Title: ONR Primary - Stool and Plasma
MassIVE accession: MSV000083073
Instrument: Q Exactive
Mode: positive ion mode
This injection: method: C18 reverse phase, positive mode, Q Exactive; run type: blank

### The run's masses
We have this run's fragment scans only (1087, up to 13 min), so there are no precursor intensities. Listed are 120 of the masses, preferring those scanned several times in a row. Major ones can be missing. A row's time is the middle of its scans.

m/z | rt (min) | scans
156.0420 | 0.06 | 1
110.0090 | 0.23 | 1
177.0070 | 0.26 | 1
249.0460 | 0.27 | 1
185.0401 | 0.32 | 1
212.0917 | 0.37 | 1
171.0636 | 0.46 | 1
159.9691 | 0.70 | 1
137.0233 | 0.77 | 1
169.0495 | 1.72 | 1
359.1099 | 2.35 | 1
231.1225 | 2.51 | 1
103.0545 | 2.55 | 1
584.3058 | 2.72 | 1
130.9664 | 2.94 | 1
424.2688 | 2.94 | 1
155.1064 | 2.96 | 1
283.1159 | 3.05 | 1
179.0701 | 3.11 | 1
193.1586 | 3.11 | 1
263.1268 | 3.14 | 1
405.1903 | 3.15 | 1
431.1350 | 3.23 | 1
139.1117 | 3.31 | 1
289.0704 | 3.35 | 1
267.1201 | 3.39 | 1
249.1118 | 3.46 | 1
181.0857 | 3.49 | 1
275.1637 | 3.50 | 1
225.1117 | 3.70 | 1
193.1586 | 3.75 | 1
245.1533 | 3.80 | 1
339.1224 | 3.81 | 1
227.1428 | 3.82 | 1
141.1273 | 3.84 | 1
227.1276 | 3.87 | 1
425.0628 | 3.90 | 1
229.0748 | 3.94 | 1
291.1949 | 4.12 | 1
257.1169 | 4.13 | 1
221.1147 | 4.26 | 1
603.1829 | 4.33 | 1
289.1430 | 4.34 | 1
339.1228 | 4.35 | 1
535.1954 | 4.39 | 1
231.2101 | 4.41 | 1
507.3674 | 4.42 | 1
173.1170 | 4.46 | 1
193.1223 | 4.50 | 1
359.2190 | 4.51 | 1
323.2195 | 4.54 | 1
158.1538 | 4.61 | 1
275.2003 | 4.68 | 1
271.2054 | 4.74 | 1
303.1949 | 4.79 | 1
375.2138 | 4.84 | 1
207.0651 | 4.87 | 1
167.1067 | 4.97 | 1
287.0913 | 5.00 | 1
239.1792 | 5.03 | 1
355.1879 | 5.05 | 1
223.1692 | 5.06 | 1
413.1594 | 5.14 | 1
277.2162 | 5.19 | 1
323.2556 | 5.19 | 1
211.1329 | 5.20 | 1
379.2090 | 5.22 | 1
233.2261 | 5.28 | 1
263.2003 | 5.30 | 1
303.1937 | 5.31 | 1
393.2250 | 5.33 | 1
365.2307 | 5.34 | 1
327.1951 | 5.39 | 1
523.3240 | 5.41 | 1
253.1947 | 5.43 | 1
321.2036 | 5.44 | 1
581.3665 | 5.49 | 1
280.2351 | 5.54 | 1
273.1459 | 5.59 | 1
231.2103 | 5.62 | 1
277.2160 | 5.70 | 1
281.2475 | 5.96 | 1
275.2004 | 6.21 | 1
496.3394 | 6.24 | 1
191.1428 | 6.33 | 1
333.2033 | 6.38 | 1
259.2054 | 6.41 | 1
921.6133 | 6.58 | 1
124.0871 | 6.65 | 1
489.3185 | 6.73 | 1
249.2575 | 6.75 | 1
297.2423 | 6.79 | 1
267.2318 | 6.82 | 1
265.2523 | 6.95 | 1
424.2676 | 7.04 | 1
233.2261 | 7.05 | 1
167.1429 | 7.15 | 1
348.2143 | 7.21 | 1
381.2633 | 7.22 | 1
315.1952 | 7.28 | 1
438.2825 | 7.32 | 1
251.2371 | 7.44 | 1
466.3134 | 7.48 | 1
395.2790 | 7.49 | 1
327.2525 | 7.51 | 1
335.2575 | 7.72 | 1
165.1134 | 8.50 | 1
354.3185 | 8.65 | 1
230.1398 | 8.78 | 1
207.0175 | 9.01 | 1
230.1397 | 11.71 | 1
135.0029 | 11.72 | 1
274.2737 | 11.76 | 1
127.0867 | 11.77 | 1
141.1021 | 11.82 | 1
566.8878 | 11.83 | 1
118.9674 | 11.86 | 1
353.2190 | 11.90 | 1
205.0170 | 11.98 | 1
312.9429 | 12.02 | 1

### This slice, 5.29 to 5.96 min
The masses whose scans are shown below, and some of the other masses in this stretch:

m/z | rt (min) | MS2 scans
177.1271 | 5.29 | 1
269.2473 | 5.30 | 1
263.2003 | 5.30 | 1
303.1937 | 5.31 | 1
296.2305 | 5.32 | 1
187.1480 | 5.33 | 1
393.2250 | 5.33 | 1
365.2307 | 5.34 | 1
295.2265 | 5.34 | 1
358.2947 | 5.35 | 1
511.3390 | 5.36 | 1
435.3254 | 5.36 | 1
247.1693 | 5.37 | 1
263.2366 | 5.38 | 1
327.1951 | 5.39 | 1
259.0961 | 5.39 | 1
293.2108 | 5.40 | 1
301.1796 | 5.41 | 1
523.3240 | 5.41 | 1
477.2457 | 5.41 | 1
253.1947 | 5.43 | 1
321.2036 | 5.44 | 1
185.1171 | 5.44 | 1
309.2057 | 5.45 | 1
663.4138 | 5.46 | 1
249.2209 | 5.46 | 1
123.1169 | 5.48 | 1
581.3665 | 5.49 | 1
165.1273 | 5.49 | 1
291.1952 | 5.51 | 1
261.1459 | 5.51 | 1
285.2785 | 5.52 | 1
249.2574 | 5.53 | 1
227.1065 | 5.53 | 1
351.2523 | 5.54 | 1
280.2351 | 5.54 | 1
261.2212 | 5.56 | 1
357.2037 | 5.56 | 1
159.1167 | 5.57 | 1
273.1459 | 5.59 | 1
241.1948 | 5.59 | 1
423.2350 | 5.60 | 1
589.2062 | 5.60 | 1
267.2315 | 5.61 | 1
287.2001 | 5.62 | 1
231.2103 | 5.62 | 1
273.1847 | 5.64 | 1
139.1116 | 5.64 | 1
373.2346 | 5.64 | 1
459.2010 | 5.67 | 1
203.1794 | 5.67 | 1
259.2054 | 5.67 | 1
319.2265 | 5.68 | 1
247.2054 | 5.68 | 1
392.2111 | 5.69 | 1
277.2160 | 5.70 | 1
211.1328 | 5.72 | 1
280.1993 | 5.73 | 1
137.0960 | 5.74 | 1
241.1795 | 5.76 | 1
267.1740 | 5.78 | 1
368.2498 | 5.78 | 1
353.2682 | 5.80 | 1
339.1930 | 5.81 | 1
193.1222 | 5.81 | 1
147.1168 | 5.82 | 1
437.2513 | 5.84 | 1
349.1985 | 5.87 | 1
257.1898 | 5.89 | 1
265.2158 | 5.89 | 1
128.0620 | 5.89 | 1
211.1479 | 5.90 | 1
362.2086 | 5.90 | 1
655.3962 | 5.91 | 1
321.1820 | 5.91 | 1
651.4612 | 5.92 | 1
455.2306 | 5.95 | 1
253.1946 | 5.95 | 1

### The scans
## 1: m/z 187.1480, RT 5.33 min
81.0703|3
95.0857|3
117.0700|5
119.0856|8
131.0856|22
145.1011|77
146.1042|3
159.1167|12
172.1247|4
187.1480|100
Ion formula C14H19+; adduct and structure open.
Peak assignments:
  187.1480: C14H19+ (precursor)
  159.1167: C12H15+ (loss of C2H4)
  145.1011: C11H13+ (loss of C3H6)
  131.0856: C10H11+ (loss of C4H8)
  119.0856: C9H11+ (loss of C5H8)
  117.0700: C9H9+ (loss of C5H10)
  95.0857: C7H11+ (loss of C7H8)

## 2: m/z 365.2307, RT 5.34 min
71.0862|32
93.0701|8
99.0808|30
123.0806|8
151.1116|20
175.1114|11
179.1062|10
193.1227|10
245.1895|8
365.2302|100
Low-mass fragments fit 123.0806 C8H11O+, 99.0808 C6H11O+, 93.0701 C7H9+.

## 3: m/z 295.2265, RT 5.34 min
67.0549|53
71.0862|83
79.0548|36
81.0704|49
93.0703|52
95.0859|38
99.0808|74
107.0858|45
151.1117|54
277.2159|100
Ion formula C18H31O3+; adduct and structure open.
Peak assignments:
  277.2159: C18H29O2+ (loss of H2O)
  151.1117: C10H15O+ (loss of C8H16O2)
  107.0858: C8H11+ (loss of C10H20O3)
  99.0808: C6H11O+ (loss of C12H20O2)
  95.0859: C7H11+
  93.0703: C7H9+
  81.0704: C6H9+
  79.0548: C6H7+
  71.0862: C5H11+
  67.0549: C5H7+

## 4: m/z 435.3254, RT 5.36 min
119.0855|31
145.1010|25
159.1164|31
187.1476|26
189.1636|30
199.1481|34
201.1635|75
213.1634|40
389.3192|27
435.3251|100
Ion formula C30H43O2+; adduct and structure open.
Peak assignments:
  435.3251: C30H43O2+ (precursor)
  213.1634: C16H21+
  201.1635: C15H21+
  199.1481: C15H19+
  189.1636: C14H21+
  187.1476: C14H19+
  159.1164: C12H15+
  145.1010: C11H13+
  119.0855: C9H11+

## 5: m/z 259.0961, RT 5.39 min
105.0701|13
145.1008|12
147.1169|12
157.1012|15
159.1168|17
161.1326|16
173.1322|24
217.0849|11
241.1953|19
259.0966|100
Ion formula C15H15O4+; adduct and structure open. Another ion of the same compound would help confirm this.
Peak assignments:
  259.0966: C15H15O4+ (precursor)
  159.1168: C12H15+ (loss of C3O4)
  157.1012: C12H13+ (loss of C3H2O4)
  145.1008: C11H13+ (loss of C4H2O4)
  105.0701: C8H9+ (loss of C7H6O4)

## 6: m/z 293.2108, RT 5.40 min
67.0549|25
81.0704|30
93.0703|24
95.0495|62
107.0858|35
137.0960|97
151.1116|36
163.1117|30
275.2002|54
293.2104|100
Ion formula C18H29O3+; adduct and structure open.
Peak assignments:
  293.2104: C18H29O3+ (precursor)
  275.2002: C18H27O2+ (loss of H2O)
  163.1117: C11H15O+ (loss of C7H14O2)
  151.1116: C10H15O+ (loss of C8H14O2)
  137.0960: C9H13O+ (loss of C9H16O2)
  107.0858: C8H11+ (loss of C10H18O3)
  95.0495: C6H7O+ (loss of C12H22O2)
  93.0703: C7H9+
  81.0704: C6H9+
  67.0549: C5H7+

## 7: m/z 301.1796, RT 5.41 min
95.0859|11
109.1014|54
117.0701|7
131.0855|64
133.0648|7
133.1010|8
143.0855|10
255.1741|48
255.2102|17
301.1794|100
Ion formula C19H25O3+; adduct and structure open.
Peak assignments:
  301.1794: C19H25O3+ (precursor)
  255.1741: C18H23O+ (loss of CH2O2)
  143.0855: C11H11+ (loss of C8H14O3)
  133.1010: C10H13+ (loss of C9H12O3)
  133.0648: C9H9O+ (loss of C10H16O2)
  131.0855: C10H11+ (loss of C9H14O3)
  117.0701: C9H9+ (loss of C10H16O3)
  109.1014: C8H13+ (loss of C11H12O3)
  95.0859: C7H11+

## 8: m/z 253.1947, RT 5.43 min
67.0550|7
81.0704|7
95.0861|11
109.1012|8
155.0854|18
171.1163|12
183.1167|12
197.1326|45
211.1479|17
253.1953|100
Best ion formula, uncertain: C19H25+. Another ion of the same compound would help confirm this.
Peak assignments:
  253.1953: C19H25+ (precursor)
  211.1479: C16H19+ (loss of C3H6)
  197.1326: C15H17+ (loss of C4H8)
  183.1167: C14H15+ (loss of C5H10)
  171.1163: C13H15+ (loss of C6H10)
  155.0854: C12H11+ (loss of C7H14)
  109.1012: C8H13+ (loss of C11H12)
  95.0861: C7H11+ (loss of C12H14)
  81.0704: C6H9+ (loss of C13H16)
  67.0550: C5H7+ (loss of C14H18)

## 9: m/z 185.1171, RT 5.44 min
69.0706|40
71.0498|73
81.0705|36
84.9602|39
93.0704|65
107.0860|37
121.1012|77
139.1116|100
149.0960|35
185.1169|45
Ion formula C10H17O3+; adduct and structure open.
Peak assignments:
  185.1169: C10H17O3+ (precursor)
  149.0960: C10H13O+ (loss of 2 H2O)
  139.1116: C9H15O+ (loss of CH2O2)
  121.1012: C9H13+ (loss of CH2O2 + H2O)
  107.0860: C8H11+ (loss of C2H6O3)
  93.0704: C7H9+ (loss of C3H8O3)
  81.0705: C6H9+ (loss of C4H8O3)
  71.0498: C4H7O+ (loss of C6H10O2)
  69.0706: C5H9+ (loss of C5H8O3)
Ranked candidates:
  Sebacic acid, O=C(O)CCCCCCCCC(=O)O as [M+H-H2O]+ 28%
  oxacycloundecane-2,4-dione, O=C1CCCCCCCOC(=O)C1 as [M+H]+ 9%
  oxacycloundecane-2,3-dione, O=C1CCCCCCCCOC1=O as [M+H]+ 3%
  other 60%

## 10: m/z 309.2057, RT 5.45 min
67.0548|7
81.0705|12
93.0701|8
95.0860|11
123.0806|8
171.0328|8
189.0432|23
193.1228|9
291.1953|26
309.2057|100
A weak lead: FA 18:4;O2, C18H28O4, [M+H]+.
Peak assignments:
  309.2057: C18H29O4+ (precursor)
  291.1953: C18H27O3+ (loss of H2O)
  193.1228: C12H17O2+ (loss of C6H12O2)
  123.0806: C8H11O+ (loss of C10H18O3)
  95.0860: C7H11+
  93.0701: C7H9+
  81.0705: C6H9+
  67.0548: C5H7+

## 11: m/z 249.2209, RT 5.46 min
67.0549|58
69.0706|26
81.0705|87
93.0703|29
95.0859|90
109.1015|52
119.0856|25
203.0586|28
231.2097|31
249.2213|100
Ion formula C17H29O+; adduct and structure open.
Peak assignments:
  249.2213: C17H29O+ (precursor)
  119.0856: C9H11+ (loss of C8H18O)
  109.1015: C8H13+ (loss of C9H16O)
  95.0859: C7H11+ (loss of C10H18O)
  93.0703: C7H9+ (loss of C10H20O)
  81.0705: C6H9+ (loss of C11H20O)
  69.0706: C5H9+ (loss of C12H20O)
  67.0549: C5H7+ (loss of C12H22O)

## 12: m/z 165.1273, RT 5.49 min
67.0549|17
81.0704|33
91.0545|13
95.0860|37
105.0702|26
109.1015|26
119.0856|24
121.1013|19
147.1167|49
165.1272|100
Ion formula C11H17O+; adduct and structure open.
Peak assignments:
  165.1272: C11H17O+ (precursor)
  147.1167: C11H15+ (loss of H2O)
  121.1013: C9H13+ (loss of C2H4O)
  119.0856: C9H11+ (loss of C2H6O)
  109.1015: C8H13+ (loss of C3H4O)
  105.0702: C8H9+ (loss of C3H8O)
  95.0860: C7H11+ (loss of C4H6O)
  91.0545: C7H7+ (loss of C4H10O)
  81.0704: C6H9+ (loss of C5H8O)
  67.0549: C5H7+ (loss of C6H10O)

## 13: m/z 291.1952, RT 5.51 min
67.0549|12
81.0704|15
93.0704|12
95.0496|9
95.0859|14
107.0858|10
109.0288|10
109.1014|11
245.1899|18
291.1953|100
Elutes with scan 10, and the two masses fit one molecule, C18H28O4, as [M+H]+ there and [M+H-H2O]+ here. That would make the ion C18H27O3+.
Peak assignments:
  291.1953: C18H27O3+ (precursor)
  109.1014: C8H13+ (loss of C10H14O3)
  109.0288: C6H5O2+ (loss of C12H22O)
  107.0858: C8H11+ (loss of C10H16O3)
  95.0859: C7H11+ (loss of C11H16O3)
  95.0496: C6H7O+ (loss of C12H20O2)
  93.0704: C7H9+ (loss of C11H18O3)
  81.0704: C6H9+
  67.0549: C5H7+

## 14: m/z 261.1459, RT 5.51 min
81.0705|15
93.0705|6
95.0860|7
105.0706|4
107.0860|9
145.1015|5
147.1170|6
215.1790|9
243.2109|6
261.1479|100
Best ion formula, uncertain: C14H22NaO3+. Another ion of the same compound would help confirm this.
Peak assignments:
  261.1479: C14H22NaO3+ (precursor)
  147.1170: C11H15+ (loss of C3H7NaO3)
  145.1015: C11H13+
  107.0860: C8H11+ (loss of C6H11NaO3)
  105.0706: C8H9+ (loss of C6H13NaO3)
  95.0860: C7H11+ (loss of C7H11NaO3)
  93.0705: C7H9+ (loss of C7H13NaO3)
  81.0705: C6H9+ (loss of C8H13NaO3)

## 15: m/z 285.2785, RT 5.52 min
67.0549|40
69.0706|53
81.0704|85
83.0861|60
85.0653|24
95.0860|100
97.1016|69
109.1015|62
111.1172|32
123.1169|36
Ion formula C18H37O2+; adduct and structure open.
Peak assignments:
  123.1169: C9H15+
  111.1172: C8H15+ (loss of C10H22O2)
  109.1015: C8H13+
  97.1016: C7H13+ (loss of C11H24O2)
  95.0860: C7H11+
  85.0653: C5H9O+
  83.0861: C6H11+
  81.0704: C6H9+
  69.0706: C5H9+
  67.0549: C5H7+

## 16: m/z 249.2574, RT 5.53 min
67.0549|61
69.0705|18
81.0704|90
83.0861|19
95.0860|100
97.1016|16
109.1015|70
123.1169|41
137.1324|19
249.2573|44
Ion formula C18H33+; adduct and structure open.
Peak assignments:
  249.2573: C18H33+ (precursor)
  137.1324: C10H17+ (loss of C8H16)
  123.1169: C9H15+ (loss of C9H18)
  109.1015: C8H13+ (loss of C10H20)
  97.1016: C7H13+ (loss of C11H20)
  95.0860: C7H11+ (loss of C11H22)
  83.0861: C6H11+ (loss of C12H22)
  81.0704: C6H9+ (loss of C12H24)
  69.0705: C5H9+ (loss of C13H24)
  67.0549: C5H7+ (loss of C13H26)

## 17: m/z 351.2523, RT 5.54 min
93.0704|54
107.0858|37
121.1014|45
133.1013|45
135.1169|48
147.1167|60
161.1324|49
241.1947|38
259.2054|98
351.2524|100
Likely formula C21H34O4 ([M+H]+, ion C21H35O4+).
Peak assignments:
  351.2524: C21H35O4+ (precursor)
  259.2054: C18H27O+ (loss of C3H8O3)
  241.1947: C18H25+
  161.1324: C12H17+ (loss of C9H18O4)
  147.1167: C11H15+
  135.1169: C10H15+
  133.1013: C10H13+
  121.1014: C9H13+
  107.0858: C8H11+
  93.0704: C7H9+

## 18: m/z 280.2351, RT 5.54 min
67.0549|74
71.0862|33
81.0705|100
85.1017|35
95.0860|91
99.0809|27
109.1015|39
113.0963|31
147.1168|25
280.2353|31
Ion formula C18H31O2+; adduct and structure open. Likely class: Fatty Acyls. What was isolated is the M+1 isotope of that ion.

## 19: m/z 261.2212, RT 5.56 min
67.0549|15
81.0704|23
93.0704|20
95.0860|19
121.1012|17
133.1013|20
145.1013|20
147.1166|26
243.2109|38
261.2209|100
Ion formula C18H29O+; adduct and structure open.
Peak assignments:
  261.2209: C18H29O+ (precursor)
  243.2109: C18H27+ (loss of H2O)
  147.1166: C11H15+ (loss of C7H14O)
  145.1013: C11H13+ (loss of C7H16O)
  133.1013: C10H13+ (loss of C8H16O)
  121.1012: C9H13+ (loss of C9H16O)
  95.0860: C7H11+ (loss of C11H18O)
  93.0704: C7H9+ (loss of C11H20O)
  81.0704: C6H9+ (loss of C12H20O)
  67.0549: C5H7+ (loss of C13H22O)

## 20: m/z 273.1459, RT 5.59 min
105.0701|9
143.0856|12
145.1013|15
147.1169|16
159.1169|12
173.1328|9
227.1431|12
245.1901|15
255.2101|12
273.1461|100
Likely formula C15H22O3 ([M+Na]+, ion C15H22NaO3+).
Peak assignments:
  273.1461: C15H22NaO3+ (precursor)
  173.1328: C13H17+ (loss of C2H5NaO3)
  159.1169: C12H15+ (loss of C3H7NaO3)
  147.1169: C11H15+ (loss of C4H7NaO3)
  145.1013: C11H13+ (loss of C4H9NaO3)
  143.0856: C11H11+
  105.0701: C8H9+ (loss of C7H13NaO3)

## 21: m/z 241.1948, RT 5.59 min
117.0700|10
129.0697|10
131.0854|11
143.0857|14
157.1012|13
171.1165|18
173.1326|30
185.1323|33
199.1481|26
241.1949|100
Ion formula C18H25+; adduct and structure open.
Peak assignments:
  241.1949: C18H25+ (precursor)
  199.1481: C15H19+ (loss of C3H6)
  185.1323: C14H17+ (loss of C4H8)
  173.1326: C13H17+ (loss of C5H8)
  171.1165: C13H15+ (loss of C5H10)
  157.1012: C12H13+ (loss of C6H12)
  143.0857: C11H11+ (loss of C7H14)
  131.0854: C10H11+ (loss of C8H14)
  129.0697: C10H9+ (loss of C8H16)
  117.0700: C9H9+ (loss of C9H16)

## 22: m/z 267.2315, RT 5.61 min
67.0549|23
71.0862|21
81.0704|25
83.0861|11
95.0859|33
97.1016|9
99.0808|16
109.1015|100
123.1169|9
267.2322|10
Ion formula C17H31O2+; adduct and structure open.
Peak assignments:
  267.2322: C17H31O2+ (precursor)
  123.1169: C9H15+ (loss of C8H16O2)
  109.1015: C8H13+ (loss of C9H18O2)
  99.0808: C6H11O+ (loss of C11H20O)
  97.1016: C7H13+ (loss of C10H18O2)
  95.0859: C7H11+ (loss of C10H20O2)
  83.0861: C6H11+ (loss of C11H20O2)
  81.0704: C6H9+ (loss of C11H22O2)
  71.0862: C5H11+ (loss of C12H20O2)
  67.0549: C5H7+

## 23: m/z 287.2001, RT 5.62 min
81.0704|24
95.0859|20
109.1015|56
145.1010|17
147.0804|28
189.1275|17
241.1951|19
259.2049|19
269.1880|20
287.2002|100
Ion formula C19H27O2+; adduct and structure open.
Peak assignments:
  287.2002: C19H27O2+ (precursor)
  241.1951: C18H25+ (loss of CH2O2)
  189.1275: C13H17O+ (loss of C6H10O)
  147.0804: C10H11O+ (loss of C9H16O)
  145.1010: C11H13+ (loss of C8H14O2)
  109.1015: C8H13+ (loss of C11H14O2)
  95.0859: C7H11+ (loss of C12H16O2)
  81.0704: C6H9+

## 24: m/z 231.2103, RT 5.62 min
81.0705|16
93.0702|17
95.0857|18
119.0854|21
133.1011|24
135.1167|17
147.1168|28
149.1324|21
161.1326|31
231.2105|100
Ion formula C17H27+; adduct and structure open.
Peak assignments:
  231.2105: C17H27+ (precursor)
  161.1326: C12H17+ (loss of C5H10)
  149.1324: C11H17+ (loss of C6H10)
  147.1168: C11H15+ (loss of C6H12)
  135.1167: C10H15+ (loss of C7H12)
  133.1011: C10H13+ (loss of C7H14)
  119.0854: C9H11+ (loss of C8H16)
  95.0857: C7H11+ (loss of C10H16)
  93.0702: C7H9+ (loss of C10H18)
  81.0705: C6H9+ (loss of C11H18)

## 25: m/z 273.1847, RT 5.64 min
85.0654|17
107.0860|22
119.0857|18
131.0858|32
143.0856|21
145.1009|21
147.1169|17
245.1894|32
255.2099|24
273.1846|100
Ion formula C18H25O2+; adduct and structure open.
Peak assignments:
  273.1846: C18H25O2+ (precursor)
  147.1169: C11H15+ (loss of C7H10O2)
  145.1009: C11H13+ (loss of C7H12O2)
  143.0856: C11H11+ (loss of C7H14O2)
  131.0858: C10H11+ (loss of C8H14O2)
  119.0857: C9H11+ (loss of C9H14O2)
  107.0860: C8H11+ (loss of C10H14O2)
  85.0654: C5H9O+ (loss of C13H16O)

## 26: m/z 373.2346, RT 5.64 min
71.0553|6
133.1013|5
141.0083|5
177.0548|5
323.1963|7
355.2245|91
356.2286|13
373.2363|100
Likely formula C21H34O4 ([M+Na]+, ion C21H34NaO4+).
Peak assignments:
  373.2363: C21H34NaO4+ (precursor)
  355.2245: C21H32NaO3+ (loss of H2O)
  177.0548: C10H9O3+
  133.1013: C10H13+

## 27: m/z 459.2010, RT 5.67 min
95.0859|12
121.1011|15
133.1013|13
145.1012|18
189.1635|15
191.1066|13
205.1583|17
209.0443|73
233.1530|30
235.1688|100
Best ion formula, uncertain: C25H31O8+.
Peak assignments:
  235.1688: C15H23O2+
  209.0443: C10H9O5+
  205.1583: C14H21O+
  191.1066: C12H15O2+
  189.1635: C14H21+
  145.1012: C11H13+
  133.1013: C10H13+
  121.1011: C9H13+
  95.0859: C7H11+

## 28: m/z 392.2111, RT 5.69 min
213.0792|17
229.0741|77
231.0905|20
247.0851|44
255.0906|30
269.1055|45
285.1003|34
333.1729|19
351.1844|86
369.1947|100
Likely iron adduct ion: FeC18H37N2O2Na+.

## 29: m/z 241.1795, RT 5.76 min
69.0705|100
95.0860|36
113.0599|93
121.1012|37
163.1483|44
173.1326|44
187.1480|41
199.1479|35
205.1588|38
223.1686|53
Ion formula C14H25O3+; adduct and structure open.
Peak assignments:
  205.1588: C14H21O+ (loss of 2 H2O)
  187.1480: C14H19+ (loss of 3 H2O)
  173.1326: C13H17+
  163.1483: C12H19+ (loss of C2H6O3)
  121.1012: C9H13+ (loss of C5H12O3)
  113.0599: C6H9O2+ (loss of C8H16O)
  95.0860: C7H11+ (loss of C7H14O3)
  69.0705: C5H9+ (loss of C9H16O3)

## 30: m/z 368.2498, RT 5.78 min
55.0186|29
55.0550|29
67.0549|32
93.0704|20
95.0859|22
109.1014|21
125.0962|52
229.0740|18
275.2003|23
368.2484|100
Low-mass fragments fit 125.0962 C8H13O+, 109.1014 C8H13+, 95.0859 C7H11+, 93.0704 C7H9+.

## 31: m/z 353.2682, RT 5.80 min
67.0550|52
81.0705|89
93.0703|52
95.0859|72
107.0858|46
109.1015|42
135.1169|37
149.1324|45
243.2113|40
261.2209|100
Lipid MG 18:3 (C21H36O4, [M+H]+); chains and positions are not fixed.
Peak assignments:
  261.2209: C18H29O+ (loss of C3H8O3)
  243.2113: C18H27+
  149.1324: C11H17+
  135.1169: C10H15+
  109.1015: C8H13+
  107.0858: C8H11+
  95.0859: C7H11+
  93.0703: C7H9+
  81.0705: C6H9+
  67.0550: C5H7+

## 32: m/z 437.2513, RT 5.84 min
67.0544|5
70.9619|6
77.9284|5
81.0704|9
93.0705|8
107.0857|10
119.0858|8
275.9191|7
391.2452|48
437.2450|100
Low-mass fragments fit 119.0858 C9H11+, 107.0857 C8H11+, 93.0705 C7H9+, 81.0704 C6H9+, 67.0544 C5H7+. Candidate ion formulas, none certain: C22H38NaO7+ 0.23.

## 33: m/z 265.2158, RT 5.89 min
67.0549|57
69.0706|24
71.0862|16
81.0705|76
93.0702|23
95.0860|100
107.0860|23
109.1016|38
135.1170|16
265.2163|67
Ion formula C17H29O2+; adduct and structure open.
Peak assignments:
  265.2163: C17H29O2+ (precursor)
  135.1170: C10H15+ (loss of C7H14O2)
  109.1016: C8H13+ (loss of C9H16O2)
  107.0860: C8H11+ (loss of C9H18O2)
  95.0860: C7H11+ (loss of C10H18O2)
  93.0702: C7H9+ (loss of C10H20O2)
  81.0705: C6H9+ (loss of C11H20O2)
  71.0862: C5H11+ (loss of C12H18O2)
  69.0706: C5H9+ (loss of C12H20O2)
  67.0549: C5H7+ (loss of C12H22O2)

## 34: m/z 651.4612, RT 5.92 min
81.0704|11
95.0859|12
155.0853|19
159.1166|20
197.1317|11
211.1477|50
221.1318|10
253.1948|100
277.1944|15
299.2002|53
Best ion formula, uncertain: C41H63O6+.
Peak assignments:
  253.1948: C19H25+
  211.1477: C16H19+
  159.1166: C12H15+
  155.0853: C12H11+
  95.0859: C7H11+
  81.0704: C6H9+

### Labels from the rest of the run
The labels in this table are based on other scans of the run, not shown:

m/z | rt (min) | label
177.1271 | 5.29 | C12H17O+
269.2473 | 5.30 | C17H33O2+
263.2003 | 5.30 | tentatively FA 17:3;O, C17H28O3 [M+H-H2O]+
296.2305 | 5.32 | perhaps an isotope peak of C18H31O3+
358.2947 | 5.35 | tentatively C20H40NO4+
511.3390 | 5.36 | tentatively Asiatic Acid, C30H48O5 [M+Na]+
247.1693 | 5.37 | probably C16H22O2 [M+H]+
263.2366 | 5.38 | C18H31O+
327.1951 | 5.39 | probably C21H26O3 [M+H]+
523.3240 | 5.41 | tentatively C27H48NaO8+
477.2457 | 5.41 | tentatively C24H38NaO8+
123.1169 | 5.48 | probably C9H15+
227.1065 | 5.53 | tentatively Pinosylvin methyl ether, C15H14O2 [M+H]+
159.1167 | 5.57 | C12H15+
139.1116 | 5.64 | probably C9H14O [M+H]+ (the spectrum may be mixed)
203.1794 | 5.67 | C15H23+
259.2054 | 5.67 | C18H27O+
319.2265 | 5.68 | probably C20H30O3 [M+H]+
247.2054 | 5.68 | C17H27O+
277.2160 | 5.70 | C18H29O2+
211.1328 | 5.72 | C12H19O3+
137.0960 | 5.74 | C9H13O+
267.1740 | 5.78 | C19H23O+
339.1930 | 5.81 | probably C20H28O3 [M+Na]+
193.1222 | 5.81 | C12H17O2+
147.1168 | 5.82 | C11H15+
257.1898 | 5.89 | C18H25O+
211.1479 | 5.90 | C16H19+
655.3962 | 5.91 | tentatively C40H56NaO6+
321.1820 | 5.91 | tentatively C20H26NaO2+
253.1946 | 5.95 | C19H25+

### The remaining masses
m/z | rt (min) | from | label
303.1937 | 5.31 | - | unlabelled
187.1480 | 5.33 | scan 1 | C14H19+
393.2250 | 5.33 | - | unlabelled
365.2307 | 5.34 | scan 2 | unlabelled
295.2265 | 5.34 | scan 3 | C18H31O3+
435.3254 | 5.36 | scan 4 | C30H43O2+
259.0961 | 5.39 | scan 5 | probably C15H15O4+
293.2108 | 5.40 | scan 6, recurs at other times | C18H29O3+ (perhaps background, or a peak's tail)
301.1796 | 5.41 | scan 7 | C19H25O3+
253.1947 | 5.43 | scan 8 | tentatively C19H25+
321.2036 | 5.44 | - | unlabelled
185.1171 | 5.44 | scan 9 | C10H17O3+
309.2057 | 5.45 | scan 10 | tentatively FA 18:4;O2, C18H28O4 [M+H]+
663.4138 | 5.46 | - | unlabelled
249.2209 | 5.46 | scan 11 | C17H29O+
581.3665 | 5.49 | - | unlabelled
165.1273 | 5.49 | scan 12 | C11H17O+
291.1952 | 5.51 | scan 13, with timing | probably [M+H-H2O]+ of the molecule that gives 309.2057 (tentatively FA 18:4;O2)
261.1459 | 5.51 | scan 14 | tentatively C14H22NaO3+
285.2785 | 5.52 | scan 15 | C18H37O2+
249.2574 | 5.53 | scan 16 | C18H33+
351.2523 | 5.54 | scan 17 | probably C21H34O4 [M+H]+
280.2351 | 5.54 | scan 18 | perhaps an isotope peak of C18H31O2+
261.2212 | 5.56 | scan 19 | C18H29O+
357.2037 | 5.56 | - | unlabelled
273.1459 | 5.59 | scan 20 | probably C15H22O3 [M+Na]+
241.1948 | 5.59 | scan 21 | C18H25+
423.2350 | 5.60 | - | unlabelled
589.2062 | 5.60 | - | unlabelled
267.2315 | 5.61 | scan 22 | C17H31O2+
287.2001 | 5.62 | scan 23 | C19H27O2+
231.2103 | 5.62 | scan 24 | C17H27+
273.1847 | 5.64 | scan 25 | C18H25O2+
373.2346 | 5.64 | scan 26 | probably C21H34O4 [M+Na]+
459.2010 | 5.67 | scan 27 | tentatively C25H31O8+
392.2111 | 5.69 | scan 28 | probably an iron adduct ion
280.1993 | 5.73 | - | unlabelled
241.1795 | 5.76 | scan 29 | C14H25O3+
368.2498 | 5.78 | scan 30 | unlabelled
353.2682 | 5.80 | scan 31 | MG 18:3, C21H36O4 [M+H]+
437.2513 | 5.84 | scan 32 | unlabelled
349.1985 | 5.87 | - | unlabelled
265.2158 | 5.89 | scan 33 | C17H29O2+
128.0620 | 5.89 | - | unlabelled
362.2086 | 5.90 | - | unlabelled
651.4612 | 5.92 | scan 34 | tentatively C41H63O6+
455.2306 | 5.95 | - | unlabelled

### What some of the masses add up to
- At 5.45 min, 2 masses probably come from one molecule, tentatively FA 18:4;O2 (C18H28O4): 309.2057 [M+H]+ and 291.1952 [M+H-H2O]+.